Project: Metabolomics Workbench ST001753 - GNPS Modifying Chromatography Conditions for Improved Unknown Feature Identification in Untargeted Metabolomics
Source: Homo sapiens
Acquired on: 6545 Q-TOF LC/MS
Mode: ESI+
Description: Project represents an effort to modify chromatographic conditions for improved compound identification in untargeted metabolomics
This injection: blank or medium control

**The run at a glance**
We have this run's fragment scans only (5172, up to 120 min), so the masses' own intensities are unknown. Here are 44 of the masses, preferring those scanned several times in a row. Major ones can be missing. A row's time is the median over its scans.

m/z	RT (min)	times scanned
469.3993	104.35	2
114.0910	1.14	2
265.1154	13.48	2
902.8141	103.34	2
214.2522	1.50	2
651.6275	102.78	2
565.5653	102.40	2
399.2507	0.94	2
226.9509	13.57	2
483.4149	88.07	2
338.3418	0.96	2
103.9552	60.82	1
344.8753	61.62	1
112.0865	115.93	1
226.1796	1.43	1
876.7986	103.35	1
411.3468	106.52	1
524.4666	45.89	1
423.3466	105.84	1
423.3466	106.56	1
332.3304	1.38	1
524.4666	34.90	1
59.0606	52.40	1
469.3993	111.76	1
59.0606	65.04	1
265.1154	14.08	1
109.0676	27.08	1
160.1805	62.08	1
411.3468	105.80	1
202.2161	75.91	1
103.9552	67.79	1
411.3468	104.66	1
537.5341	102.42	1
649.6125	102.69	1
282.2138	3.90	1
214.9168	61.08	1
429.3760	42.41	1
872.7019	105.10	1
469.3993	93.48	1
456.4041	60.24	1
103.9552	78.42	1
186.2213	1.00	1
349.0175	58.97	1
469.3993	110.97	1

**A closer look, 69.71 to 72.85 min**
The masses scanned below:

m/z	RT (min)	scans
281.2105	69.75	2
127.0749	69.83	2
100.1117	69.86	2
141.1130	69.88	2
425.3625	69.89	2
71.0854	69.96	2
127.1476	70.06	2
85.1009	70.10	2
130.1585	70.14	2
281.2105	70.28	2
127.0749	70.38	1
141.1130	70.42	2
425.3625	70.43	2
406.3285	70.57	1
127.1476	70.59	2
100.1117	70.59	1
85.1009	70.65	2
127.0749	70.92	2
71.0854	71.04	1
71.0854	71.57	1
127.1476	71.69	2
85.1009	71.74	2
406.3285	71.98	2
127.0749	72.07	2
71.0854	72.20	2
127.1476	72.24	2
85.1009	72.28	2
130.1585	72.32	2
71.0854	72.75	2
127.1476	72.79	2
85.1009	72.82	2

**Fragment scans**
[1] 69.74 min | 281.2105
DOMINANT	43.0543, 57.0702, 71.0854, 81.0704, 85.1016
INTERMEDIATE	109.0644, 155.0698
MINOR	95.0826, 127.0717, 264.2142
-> The ion is C17H29O3+. Confidence 0.99.
Peaks:
- 43.0543 C3H7+
- 57.0702 C4H9+
- 71.0854 C5H11+
- 81.0704 C6H9+
- 85.1016 C6H13+
- 109.0644 C7H9O+
- 155.0698 C8H11O3+

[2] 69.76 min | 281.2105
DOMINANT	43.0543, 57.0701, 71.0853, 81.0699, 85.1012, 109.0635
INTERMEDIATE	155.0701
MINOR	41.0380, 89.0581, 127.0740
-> The ion is C17H29O3+. Confidence 0.99.
Peaks:
- 41.0380 C3H5+
- 43.0543 C3H7+
- 57.0701 C4H9+
- 71.0853 C5H11+
- 81.0699 C6H9+
- 85.1012 C6H13+
- 155.0701 C8H11O3+

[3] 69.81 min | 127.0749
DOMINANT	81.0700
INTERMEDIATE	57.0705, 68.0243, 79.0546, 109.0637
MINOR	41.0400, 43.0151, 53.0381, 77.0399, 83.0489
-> The ion is C7H11O2+. Confidence 1.00.
Peaks:
- 53.0381 C4H5+
- 57.0705 C4H9+
- 79.0546 C6H7+
- 81.0700 C6H9+
- 83.0489 C5H7O+
- 109.0637 C7H9O+

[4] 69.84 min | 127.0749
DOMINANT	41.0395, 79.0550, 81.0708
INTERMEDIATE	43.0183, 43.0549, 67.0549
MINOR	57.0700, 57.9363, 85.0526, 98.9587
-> The ion is C7H11O2+. Confidence 1.00.
Peaks:
- 41.0395 C3H5+
- 43.0183 C2H3O+
- 43.0549 C3H7+
- 57.0700 C4H9+
- 67.0549 C5H7+
- 79.0550 C6H7+
- 81.0708 C6H9+

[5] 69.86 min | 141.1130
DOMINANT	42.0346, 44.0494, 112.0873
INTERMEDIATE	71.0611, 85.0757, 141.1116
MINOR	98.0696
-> Neutral formula C6H12N4 ([M+H]+); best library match Methenamine, SMILES C1N2CN3CN1CN(C2)C3. No standard was run, so an isomer is possible.
Peaks:
- 42.0346 C2H4N+
- 44.0494 C2H6N+
- 71.0611 C3H7N2+
- 85.0757 C4H9N2+
- 112.0873 C5H10N3+

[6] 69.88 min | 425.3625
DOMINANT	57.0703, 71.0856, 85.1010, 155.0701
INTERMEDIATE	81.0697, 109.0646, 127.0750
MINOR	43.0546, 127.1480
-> Level 2: DINCH | C26H48O4 | [M+H]+ | CC(C)CCCCCCOC(=O)C1CCCCC1C(=O)OCCCCCCC(C)C.
Peaks:
- 57.0703 C4H9+ from *CC(C)C
- 71.0856 C5H11+ from *CCC(C)C
- 81.0697 C6H9+
- 85.1010 C6H13+ from *CCCC(C)C
- 109.0646 C7H9O+
- 127.0750 C7H11O2+
- 127.1480 C9H19+ from *CCCCCCC(C)C
- 155.0701 C8H11O3+

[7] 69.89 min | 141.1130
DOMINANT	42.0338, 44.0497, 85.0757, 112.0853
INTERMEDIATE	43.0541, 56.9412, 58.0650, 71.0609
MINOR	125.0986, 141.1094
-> [M+H]+, C6H12N4, C1N2CN3CN1CN(C2)C3, Methenamine [level 2].
Peaks:
- 42.0338 C2H4N+
- 44.0497 C2H6N+
- 58.0650 C3H8N+
- 71.0609 C3H7N2+
- 85.0757 C4H9N2+

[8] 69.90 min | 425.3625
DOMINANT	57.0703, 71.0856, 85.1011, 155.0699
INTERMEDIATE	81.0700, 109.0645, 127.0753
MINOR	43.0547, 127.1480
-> C26H48O4, seen as [M+H]+. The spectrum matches DINCH, CC(C)CCCCCCOC(=O)C1CCCCC1C(=O)OCCCCCCC(C)C (MSI level 2).
Peaks:
- 57.0703 C4H9+ from *CC(C)C
- 71.0856 C5H11+ from *CCC(C)C
- 81.0700 C6H9+
- 85.1011 C6H13+ from *CCCC(C)C
- 109.0645 C7H9O+
- 127.0753 C7H11O2+
- 127.1480 C9H19+ from *CCCCCCC(C)C
- 155.0699 C8H11O3+

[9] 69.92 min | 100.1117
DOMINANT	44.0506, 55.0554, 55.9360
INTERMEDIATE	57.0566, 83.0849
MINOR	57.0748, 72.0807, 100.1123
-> The ion is C6H14N+. This scan alone may not settle the call.

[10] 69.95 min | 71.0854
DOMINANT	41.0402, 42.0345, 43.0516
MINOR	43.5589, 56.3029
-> The ion is C5H11+. This scan alone may not settle the call. Some main peaks are unassigned, so the spectrum may be mixed.

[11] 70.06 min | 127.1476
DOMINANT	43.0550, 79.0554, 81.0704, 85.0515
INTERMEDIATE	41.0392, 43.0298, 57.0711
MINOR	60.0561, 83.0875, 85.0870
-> Best ion formula, uncertain: C9H19+. The call may need more than this one scan. Some main peaks are unassigned, so the spectrum may be mixed.

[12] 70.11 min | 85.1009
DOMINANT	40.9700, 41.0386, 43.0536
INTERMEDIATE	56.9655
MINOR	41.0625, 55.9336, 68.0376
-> The ion is C6H13+.

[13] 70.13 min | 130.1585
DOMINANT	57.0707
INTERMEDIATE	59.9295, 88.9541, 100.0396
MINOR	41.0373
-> The ion is C8H20N+. Confidence 1.00. Class: Organonitrogen compounds.
Peaks:
- 57.0707 C4H9+

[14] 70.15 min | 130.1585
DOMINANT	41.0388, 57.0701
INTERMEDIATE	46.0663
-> The ion is C8H20N+. Confidence 1.00.
Peaks:
- 41.0388 C3H5+
- 57.0701 C4H9+

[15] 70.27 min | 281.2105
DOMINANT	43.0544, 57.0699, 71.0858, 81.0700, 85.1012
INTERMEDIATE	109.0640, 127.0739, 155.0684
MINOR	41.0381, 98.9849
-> The ion is C17H29O3+. Confidence 0.99.
Peaks:
- 41.0381 C3H5+
- 43.0544 C3H7+
- 57.0699 C4H9+
- 71.0858 C5H11+
- 81.0700 C6H9+
- 85.1012 C6H13+
- 109.0640 C7H9O+

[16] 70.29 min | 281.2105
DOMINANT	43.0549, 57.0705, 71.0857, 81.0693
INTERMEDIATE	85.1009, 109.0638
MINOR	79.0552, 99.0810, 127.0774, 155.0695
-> The ion is C17H29O3+. Confidence 0.99.
Peaks:
- 43.0549 C3H7+
- 57.0705 C4H9+
- 71.0857 C5H11+
- 79.0552 C6H7+
- 81.0693 C6H9+
- 85.1009 C6H13+
- 99.0810 C6H11O+
- 109.0638 C7H9O+

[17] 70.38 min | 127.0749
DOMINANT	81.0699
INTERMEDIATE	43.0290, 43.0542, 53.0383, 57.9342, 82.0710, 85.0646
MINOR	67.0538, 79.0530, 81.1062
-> C7H11O2+; most likely C7H10O2 as [M+H]+. No structure assigned. Confidence 0.87.
Peaks:
- 43.0542 C3H7+
- 53.0383 C4H5+
- 67.0538 C5H7+
- 81.0699 C6H9+
- 85.0646 C5H9O+

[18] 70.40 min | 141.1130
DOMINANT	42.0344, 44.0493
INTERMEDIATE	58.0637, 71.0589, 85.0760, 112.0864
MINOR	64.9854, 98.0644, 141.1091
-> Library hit: Methenamine; C6H12N4; [M+H]+; C1N2CN3CN1CN(C2)C3. Isomers are not excluded.
Peaks:
- 42.0344 C2H4N+
- 44.0493 C2H6N+
- 85.0760 C4H9N2+
- 112.0864 C5H10N3+

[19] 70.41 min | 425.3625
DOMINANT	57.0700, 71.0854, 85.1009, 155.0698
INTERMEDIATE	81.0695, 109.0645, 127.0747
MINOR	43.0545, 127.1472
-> [M+H]+, C26H48O4, CC(C)CCCCCCOC(=O)C1CCCCC1C(=O)OCCCCCCC(C)C, DINCH [level 2].
Peaks:
- 57.0700 C4H9+ from *CC(C)C
- 71.0854 C5H11+ from *CCC(C)C
- 81.0695 C6H9+
- 85.1009 C6H13+ from *CCCC(C)C
- 109.0645 C7H9O+
- 127.0747 C7H11O2+
- 127.1472 C9H19+ from *CCCCCCC(C)C
- 155.0698 C8H11O3+

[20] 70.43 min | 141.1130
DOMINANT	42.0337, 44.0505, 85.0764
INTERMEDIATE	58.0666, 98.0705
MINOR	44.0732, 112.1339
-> Level 3: C6H12N4 | [M+H]+ | Methenamine or isomer | C1N2CN3CN1CN(C2)C3.
Peaks:
- 42.0337 C2H4N+
- 44.0505 C2H6N+
- 85.0764 C4H9N2+
- 98.0705 C4H8N3+

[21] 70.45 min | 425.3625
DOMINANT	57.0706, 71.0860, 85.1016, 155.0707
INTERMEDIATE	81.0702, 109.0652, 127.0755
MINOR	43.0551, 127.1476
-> Neutral formula C26H48O4 ([M+H]+); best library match DINCH, SMILES C(CCCCC(C)C)COC(=O)C1CCCCC1C(=O)OCCCCCCC(C)C.
Peaks:
- 57.0706 C4H9+ from *CC(C)C
- 71.0860 C5H11+ from *CCC(C)C
- 81.0702 C6H9+
- 85.1016 C6H13+ from *CCCC(C)C
- 109.0652 C7H9O+
- 127.0755 C7H11O2+
- 127.1476 C9H19+ from *CCCCCCC(C)C
- 155.0707 C8H11O3+

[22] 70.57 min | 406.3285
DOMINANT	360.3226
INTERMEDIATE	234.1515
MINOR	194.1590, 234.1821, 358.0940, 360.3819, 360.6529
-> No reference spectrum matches. Candidate ion formulas, none certain: C20H44N3O5+, score 0.11. Precursor loses CH2O2 to 360.3226.

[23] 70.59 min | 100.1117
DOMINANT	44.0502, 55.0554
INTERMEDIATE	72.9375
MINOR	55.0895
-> C6H14N+; most likely C6H13N as [M+H]+. No structure assigned. Confidence 0.96.
Chance of each structure for C6H13N [M+H]+:
- Hexamethyleneimine, C1CCCNCC1: 11%
- something else: 89%
Peaks:
- 44.0502 C2H6N+
- 55.0554 C4H7+

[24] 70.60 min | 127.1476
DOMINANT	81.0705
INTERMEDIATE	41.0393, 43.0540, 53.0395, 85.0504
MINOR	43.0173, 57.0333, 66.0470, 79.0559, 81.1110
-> The ion is C9H19+. Some main peaks are unassigned, so the spectrum may be mixed.

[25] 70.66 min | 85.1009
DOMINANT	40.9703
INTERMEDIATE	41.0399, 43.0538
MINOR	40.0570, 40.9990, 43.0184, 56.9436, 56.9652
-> The ion is C6H13+. Some main peaks are unassigned, so the spectrum may be mixed.

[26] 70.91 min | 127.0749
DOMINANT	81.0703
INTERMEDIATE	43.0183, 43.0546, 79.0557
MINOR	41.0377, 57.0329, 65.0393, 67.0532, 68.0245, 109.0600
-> C7H11O2+; most likely C7H10O2 as [M+H]+. No structure assigned. Confidence 0.89.
Peaks:
- 41.0377 C3H5+
- 43.0183 C2H3O+
- 43.0546 C3H7+
- 57.0329 C3H5O+
- 65.0393 C5H5+
- 67.0532 C5H7+
- 81.0703 C6H9+

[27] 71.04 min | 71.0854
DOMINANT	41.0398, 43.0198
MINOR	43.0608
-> Best ion formula, uncertain: C5H11+. Possibly formed in the source. Some main peaks are unassigned, so the spectrum may be mixed.

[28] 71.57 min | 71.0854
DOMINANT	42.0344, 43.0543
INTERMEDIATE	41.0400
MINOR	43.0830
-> The ion is C5H11+.

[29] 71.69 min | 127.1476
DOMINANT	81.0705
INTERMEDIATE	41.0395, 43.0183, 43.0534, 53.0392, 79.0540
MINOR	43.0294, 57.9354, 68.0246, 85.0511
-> The ion is C9H19+. Some main peaks are unassigned, so the spectrum may be mixed.

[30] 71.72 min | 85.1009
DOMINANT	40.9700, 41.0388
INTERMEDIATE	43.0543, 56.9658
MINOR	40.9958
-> The ion is C6H13+. Some main peaks are unassigned, so the spectrum may be mixed.

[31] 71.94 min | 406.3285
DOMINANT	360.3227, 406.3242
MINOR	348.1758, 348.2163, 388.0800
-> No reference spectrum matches. Candidate ion formulas, none certain: C20H44N3O5+, score 0.08. Precursor loses CH2O2 to 360.3227.

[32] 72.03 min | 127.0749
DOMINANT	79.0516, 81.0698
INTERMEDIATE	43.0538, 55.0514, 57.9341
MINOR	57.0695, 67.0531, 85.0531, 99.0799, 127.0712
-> Best ion formula, uncertain: C7H11O2+. The call may need more than this one scan. Confidence 0.82.
Peaks:
- 43.0538 C3H7+
- 57.0695 C4H9+
- 81.0698 C6H9+
- 99.0799 C6H11O+

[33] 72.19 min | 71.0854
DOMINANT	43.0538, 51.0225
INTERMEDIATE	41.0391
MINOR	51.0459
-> The ion is C5H11+. Some main peaks are unassigned, so the spectrum may be mixed.

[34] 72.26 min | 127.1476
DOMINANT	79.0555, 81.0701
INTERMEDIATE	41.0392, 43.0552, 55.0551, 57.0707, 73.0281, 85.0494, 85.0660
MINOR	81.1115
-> The ion is C9H19+. Some main peaks are unassigned, so the spectrum may be mixed.

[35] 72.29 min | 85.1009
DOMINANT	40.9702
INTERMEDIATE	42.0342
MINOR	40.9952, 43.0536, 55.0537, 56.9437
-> The ion is C6H13+. Some main peaks are unassigned, so the spectrum may be mixed.

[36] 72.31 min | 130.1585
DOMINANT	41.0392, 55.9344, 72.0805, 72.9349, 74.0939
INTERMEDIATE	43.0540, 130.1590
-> The ion is C8H20N+. Confidence 1.00.
Peaks:
- 41.0392 C3H5+
- 43.0540 C3H7+
- 72.0805 C4H10N+
- 130.1590 C8H20N+ (precursor)

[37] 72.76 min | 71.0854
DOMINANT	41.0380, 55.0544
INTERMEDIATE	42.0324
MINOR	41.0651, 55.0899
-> The ion is C5H11+. Confidence 1.00.
Peaks:
- 41.0380 C3H5+
- 55.0544 C4H7+

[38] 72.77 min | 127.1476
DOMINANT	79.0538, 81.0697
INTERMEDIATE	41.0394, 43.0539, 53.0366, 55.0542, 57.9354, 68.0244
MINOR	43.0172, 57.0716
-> Best ion formula, uncertain: C9H19+. The call may need more than this one scan. Some main peaks are unassigned, so the spectrum may be mixed.

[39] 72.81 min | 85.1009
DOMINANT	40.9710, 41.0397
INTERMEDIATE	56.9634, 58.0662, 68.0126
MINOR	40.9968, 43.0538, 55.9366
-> The ion is C6H13+. Some main peaks are unassigned, so the spectrum may be mixed.

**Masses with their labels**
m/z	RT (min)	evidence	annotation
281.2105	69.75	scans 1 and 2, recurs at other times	C17H29O3+ (perhaps background, or a peak's tail)
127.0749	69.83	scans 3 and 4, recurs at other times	C7H11O2+ (perhaps background, or a peak's tail)
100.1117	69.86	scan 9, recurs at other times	probably C6H14N+ (perhaps background, or a peak's tail)
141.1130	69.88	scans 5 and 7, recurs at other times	putatively Methenamine, C6H12N4 [M+H]+, usually a lab contaminant (perhaps background, or a peak's tail)
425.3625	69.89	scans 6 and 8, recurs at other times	putatively DINCH, C26H48O4 [M+H]+, usually a lab contaminant (perhaps background, or a peak's tail)
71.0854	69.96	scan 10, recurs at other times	probably C5H11+ (the spectrum may be mixed) (perhaps background, or a peak's tail)
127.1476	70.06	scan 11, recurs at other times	tentatively C9H19+ (the spectrum may be mixed) (perhaps background, or a peak's tail)
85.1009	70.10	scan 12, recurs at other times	probably C6H13+ (perhaps background, or a peak's tail)
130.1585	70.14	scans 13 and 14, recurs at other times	C8H20N+ (perhaps background, or a peak's tail)
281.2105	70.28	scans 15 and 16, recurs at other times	C17H29O3+ (perhaps background, or a peak's tail)
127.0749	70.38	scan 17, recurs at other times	probably C7H10O2 [M+H]+ (perhaps background, or a peak's tail)
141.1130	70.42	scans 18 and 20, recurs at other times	putatively Methenamine, C6H12N4 [M+H]+, usually a lab contaminant (perhaps background, or a peak's tail)
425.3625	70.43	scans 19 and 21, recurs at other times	putatively DINCH, C26H48O4 [M+H]+, usually a lab contaminant (perhaps background, or a peak's tail)
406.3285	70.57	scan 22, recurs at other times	no label (perhaps background, or a peak's tail)
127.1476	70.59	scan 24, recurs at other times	probably C9H19+ (the spectrum may be mixed) (perhaps background, or a peak's tail)
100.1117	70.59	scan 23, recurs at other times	probably C6H13N [M+H]+ (perhaps background, or a peak's tail)
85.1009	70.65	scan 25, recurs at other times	probably C6H13+ (the spectrum may be mixed) (perhaps background, or a peak's tail)
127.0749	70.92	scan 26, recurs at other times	probably C7H10O2 [M+H]+ (perhaps background, or a peak's tail)
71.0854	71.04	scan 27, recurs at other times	tentatively C5H11+ (the spectrum may be mixed) (perhaps background, or a peak's tail)
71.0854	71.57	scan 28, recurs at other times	probably C5H11+ (perhaps background, or a peak's tail)
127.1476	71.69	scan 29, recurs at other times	probably C9H19+ (the spectrum may be mixed) (perhaps background, or a peak's tail)
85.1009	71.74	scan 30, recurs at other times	probably C6H13+ (the spectrum may be mixed) (perhaps background, or a peak's tail)
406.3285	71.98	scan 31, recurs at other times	no label (perhaps background, or a peak's tail)
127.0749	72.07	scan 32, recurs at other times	tentatively C7H11O2+ (perhaps background, or a peak's tail)
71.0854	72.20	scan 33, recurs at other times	probably C5H11+ (the spectrum may be mixed) (perhaps background, or a peak's tail)
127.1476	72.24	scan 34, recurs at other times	probably C9H19+ (the spectrum may be mixed) (perhaps background, or a peak's tail)
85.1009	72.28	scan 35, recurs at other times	probably C6H13+ (the spectrum may be mixed) (perhaps background, or a peak's tail)
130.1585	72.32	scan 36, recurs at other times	C8H20N+ (perhaps background, or a peak's tail)
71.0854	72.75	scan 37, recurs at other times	C5H11+ (perhaps background, or a peak's tail)
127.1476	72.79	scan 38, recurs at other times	tentatively C9H19+ (the spectrum may be mixed) (perhaps background, or a peak's tail)
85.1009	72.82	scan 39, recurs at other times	probably C6H13+ (the spectrum may be mixed) (perhaps background, or a peak's tail)